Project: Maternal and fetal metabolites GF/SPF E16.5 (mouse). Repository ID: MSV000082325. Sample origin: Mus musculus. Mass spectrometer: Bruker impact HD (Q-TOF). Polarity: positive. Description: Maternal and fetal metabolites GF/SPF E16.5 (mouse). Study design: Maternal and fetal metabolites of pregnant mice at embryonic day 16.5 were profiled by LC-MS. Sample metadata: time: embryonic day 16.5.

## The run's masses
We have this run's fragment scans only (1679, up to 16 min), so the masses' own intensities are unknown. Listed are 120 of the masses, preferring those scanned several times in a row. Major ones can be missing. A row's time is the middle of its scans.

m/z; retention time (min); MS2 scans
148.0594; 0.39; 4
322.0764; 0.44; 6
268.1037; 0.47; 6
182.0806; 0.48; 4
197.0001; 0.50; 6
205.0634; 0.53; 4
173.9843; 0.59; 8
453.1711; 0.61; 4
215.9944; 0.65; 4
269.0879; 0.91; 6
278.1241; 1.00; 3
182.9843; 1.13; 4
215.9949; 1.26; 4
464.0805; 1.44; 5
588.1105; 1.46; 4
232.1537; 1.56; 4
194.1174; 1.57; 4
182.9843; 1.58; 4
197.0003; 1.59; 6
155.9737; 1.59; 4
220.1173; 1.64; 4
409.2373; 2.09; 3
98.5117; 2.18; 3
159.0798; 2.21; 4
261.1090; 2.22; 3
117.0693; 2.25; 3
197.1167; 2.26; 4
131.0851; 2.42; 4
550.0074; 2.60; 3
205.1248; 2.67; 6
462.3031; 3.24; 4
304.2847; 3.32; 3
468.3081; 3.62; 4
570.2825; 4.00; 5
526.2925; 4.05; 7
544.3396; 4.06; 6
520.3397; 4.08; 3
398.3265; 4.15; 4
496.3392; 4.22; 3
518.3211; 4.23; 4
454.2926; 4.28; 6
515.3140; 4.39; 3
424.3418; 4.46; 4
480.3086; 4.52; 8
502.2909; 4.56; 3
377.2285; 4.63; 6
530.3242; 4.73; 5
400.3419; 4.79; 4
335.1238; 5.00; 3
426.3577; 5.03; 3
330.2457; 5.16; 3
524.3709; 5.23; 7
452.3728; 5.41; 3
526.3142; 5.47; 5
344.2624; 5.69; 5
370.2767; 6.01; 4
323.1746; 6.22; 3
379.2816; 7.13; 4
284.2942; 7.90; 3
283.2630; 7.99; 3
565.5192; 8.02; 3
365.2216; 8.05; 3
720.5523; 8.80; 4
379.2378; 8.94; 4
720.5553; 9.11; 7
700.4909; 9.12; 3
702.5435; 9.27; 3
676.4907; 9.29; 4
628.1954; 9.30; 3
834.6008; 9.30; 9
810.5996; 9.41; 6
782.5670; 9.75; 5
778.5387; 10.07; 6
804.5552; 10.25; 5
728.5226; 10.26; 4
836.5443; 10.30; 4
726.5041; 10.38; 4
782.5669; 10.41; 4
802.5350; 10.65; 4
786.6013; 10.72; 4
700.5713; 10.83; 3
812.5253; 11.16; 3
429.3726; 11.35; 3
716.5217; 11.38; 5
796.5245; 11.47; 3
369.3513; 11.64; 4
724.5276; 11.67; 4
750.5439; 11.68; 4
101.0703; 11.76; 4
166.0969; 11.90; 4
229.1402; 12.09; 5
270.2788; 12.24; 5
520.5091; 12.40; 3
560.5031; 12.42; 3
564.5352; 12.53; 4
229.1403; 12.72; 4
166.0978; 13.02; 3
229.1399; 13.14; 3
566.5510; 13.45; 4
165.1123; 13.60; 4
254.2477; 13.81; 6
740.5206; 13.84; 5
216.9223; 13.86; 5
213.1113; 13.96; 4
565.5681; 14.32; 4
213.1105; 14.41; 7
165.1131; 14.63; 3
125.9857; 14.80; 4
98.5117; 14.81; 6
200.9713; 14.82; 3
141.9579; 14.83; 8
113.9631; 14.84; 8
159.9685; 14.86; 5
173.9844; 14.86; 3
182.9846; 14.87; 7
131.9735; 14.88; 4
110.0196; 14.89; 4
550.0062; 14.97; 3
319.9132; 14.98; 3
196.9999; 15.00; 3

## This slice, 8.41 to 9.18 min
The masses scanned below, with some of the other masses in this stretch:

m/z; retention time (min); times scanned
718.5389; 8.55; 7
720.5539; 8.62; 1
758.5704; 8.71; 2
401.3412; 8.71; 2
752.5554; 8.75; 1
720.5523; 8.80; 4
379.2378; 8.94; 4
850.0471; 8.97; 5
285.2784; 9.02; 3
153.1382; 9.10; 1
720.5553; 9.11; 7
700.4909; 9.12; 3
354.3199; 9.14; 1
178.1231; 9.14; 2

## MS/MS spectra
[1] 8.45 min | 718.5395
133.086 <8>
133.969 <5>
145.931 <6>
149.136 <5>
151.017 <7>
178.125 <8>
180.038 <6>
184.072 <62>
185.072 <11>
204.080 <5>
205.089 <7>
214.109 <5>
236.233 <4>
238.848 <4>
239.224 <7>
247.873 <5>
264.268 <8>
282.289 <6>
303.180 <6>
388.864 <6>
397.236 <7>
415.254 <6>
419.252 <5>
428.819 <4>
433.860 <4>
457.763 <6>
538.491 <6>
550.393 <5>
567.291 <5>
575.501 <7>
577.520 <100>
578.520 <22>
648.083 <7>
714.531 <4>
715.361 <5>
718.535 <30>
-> The ion is C39H77NO8P+.

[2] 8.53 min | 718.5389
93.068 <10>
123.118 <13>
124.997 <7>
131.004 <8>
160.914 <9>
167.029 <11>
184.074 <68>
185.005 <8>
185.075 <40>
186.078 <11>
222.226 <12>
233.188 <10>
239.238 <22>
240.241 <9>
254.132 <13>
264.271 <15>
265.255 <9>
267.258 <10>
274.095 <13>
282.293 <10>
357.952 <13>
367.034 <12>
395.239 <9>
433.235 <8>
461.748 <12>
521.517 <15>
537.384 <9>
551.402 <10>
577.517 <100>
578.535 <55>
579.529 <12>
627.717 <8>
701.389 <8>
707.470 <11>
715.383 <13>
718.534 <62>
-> Best ion formula, uncertain: C39H77NO8P+.

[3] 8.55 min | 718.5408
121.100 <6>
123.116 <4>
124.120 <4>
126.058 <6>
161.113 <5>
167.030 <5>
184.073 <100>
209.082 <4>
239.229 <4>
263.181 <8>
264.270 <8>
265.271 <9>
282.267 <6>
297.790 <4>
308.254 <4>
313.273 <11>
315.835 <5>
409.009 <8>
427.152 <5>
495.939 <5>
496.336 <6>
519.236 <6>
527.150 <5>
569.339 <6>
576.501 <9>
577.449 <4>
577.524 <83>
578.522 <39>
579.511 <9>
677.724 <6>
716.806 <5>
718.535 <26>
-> Best ion formula, uncertain: C39H77NO8P+. A better scan would help confirm this.

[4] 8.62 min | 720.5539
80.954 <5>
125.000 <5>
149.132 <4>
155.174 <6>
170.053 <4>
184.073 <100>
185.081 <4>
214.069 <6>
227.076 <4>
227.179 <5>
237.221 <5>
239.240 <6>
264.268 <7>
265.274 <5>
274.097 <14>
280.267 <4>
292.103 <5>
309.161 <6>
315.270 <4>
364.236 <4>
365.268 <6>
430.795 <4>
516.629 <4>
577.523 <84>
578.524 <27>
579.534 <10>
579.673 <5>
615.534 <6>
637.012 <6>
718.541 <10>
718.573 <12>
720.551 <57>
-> The ion is C39H79NO8P+.

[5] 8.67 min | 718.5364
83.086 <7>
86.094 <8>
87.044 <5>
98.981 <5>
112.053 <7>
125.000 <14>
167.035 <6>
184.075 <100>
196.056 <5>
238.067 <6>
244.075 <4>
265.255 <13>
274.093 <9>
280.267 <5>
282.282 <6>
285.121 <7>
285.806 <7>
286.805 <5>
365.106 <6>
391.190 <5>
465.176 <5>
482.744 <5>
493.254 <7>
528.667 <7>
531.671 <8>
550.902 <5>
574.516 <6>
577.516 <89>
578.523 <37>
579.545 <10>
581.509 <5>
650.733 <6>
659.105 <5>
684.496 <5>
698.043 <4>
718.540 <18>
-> The ion is C39H77NO8P+. Estimated probability 1.00.
Peaks: 718.540 C39H77NO8P+ (precursor); 684.496 C38H71NO7P+; 578.523 C33H73NO4P+; 577.516 C37H69O4+; 574.516 C37H68NO3+; 184.075 C12H10NO+; 125.000 C2H6O4P+; 87.044 C4H7O2+; 83.086 C6H11+

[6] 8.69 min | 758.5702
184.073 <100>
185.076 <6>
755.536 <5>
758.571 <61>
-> Likely the lipid PC 34:2 (C42H80NO8P, [M+H]+). A better scan would help confirm this. Estimated probability 0.88.
Peaks: 758.571 C42H81NO8P+ (precursor); 184.073 C5H15NO4P+

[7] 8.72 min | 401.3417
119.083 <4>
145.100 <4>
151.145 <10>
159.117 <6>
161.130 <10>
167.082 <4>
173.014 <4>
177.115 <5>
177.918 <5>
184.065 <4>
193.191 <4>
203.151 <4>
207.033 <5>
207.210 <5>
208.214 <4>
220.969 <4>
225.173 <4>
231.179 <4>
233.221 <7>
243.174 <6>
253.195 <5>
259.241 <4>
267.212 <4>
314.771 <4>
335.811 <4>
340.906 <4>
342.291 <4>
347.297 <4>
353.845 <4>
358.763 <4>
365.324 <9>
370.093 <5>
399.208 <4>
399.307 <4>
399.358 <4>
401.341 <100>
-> Best ion formula, uncertain: C27H45O2+.

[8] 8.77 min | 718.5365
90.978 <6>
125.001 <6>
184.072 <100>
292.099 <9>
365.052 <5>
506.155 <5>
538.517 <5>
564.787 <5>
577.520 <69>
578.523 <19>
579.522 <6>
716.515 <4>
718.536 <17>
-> The ion is C39H77NO8P+. Estimated probability 0.98. Likely class: Glycerophospholipids. A better scan would help confirm this.
Peaks: 718.536 C39H77NO8P+ (precursor); 538.517 C34H68NO3+; 184.072 C5H15NO4P+

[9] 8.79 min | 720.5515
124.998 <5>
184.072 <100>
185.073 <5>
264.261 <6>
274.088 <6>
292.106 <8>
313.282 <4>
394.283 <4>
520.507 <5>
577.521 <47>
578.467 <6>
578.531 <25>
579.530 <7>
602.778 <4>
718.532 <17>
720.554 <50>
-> The ion is C39H79NO8P+. Estimated probability 0.91. Likely class: Glycerophospholipids.
Peaks: 720.554 C39H79NO8P+ (precursor); 579.530 C37H71O4+; 520.507 C34H66NO2+; 184.072 C5H15NO4P+

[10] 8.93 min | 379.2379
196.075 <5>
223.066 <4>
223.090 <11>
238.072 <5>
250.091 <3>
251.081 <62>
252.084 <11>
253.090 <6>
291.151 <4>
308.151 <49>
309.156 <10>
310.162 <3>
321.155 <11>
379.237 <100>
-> Candidate ion formulas, none certain: C24H31N2O2+, score 0.38.

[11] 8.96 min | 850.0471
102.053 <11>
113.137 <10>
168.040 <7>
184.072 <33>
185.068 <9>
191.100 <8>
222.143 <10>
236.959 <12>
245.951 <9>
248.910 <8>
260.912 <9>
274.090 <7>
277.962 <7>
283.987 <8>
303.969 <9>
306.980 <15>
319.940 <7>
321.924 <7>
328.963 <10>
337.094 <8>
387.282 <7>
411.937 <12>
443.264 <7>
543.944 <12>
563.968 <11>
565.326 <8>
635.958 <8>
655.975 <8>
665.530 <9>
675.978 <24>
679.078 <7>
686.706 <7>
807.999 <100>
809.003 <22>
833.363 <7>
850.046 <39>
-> Neutral losses: C3H6 to 807.999. Fragments with one fitting formula: 168.040 C6H6N3O3+.

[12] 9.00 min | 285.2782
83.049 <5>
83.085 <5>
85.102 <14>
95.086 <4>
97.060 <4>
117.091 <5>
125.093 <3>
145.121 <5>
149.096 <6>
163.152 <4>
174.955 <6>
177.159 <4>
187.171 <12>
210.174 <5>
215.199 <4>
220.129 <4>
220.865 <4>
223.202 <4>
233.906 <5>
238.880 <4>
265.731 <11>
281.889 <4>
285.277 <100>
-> Likely formula C18H36O2 ([M+H]+, ion C18H37O2+).

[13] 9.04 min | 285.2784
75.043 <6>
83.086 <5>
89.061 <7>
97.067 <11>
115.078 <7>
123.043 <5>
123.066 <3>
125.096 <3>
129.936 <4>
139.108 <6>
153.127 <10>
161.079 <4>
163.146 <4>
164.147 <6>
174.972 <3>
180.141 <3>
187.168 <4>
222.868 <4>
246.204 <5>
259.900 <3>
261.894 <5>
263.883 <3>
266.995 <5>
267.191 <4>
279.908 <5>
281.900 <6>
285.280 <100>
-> Unknown.

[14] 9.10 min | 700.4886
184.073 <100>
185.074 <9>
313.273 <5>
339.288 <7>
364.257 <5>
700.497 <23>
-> Lipid: PC 30:3 (C38H70NO8P, [M+H]+). Only the total of carbons and double bonds is known.
Peaks: 339.288 C21H39O3+; 313.273 C19H37O3+; 184.073 C5H15NO4P+

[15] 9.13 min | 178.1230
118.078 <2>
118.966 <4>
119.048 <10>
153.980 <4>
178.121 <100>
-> Best ion formula, uncertain: C11H16NO+. A better scan would help confirm this. Estimated probability 0.84.
Peaks: 178.121 C11H16NO+ (precursor); 119.048 C8H7O+ loss of C3H9N; 118.078 C9H10+•

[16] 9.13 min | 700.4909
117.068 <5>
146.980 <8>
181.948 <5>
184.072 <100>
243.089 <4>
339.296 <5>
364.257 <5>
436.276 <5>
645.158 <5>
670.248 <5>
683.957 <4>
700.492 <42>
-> Likely formula C38H70NO8P ([M+H]+, ion C38H71NO8P+). Estimated probability 0.89. Likely class: Glycerophospholipids.
Peaks: 700.492 C38H71NO8P+ (precursor); 184.072 C5H15NO4P+; 181.948 C2HNO7P+

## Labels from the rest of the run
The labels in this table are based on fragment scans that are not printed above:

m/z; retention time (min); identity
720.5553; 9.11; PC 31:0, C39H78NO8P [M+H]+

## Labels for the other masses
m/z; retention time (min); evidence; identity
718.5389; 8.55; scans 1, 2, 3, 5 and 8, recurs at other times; probably C39H77NO8P+ (perhaps background, or a peak's tail)
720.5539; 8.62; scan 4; probably C39H79NO8P+
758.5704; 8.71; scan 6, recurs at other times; likely PC 34:2, C42H80NO8P [M+H]+ (perhaps background, or a peak's tail)
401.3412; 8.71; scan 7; tentatively C27H45O2+
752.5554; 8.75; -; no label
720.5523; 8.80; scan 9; C39H79NO8P+
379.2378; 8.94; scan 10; no label
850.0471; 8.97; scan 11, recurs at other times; no label (perhaps background, or a peak's tail)
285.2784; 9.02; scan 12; probably C18H36O2 [M+H]+
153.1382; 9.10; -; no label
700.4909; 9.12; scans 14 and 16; PC 30:3, C38H70NO8P [M+H]+
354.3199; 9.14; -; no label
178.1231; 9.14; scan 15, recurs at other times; tentatively C11H16NO+ (perhaps background, or a peak's tail)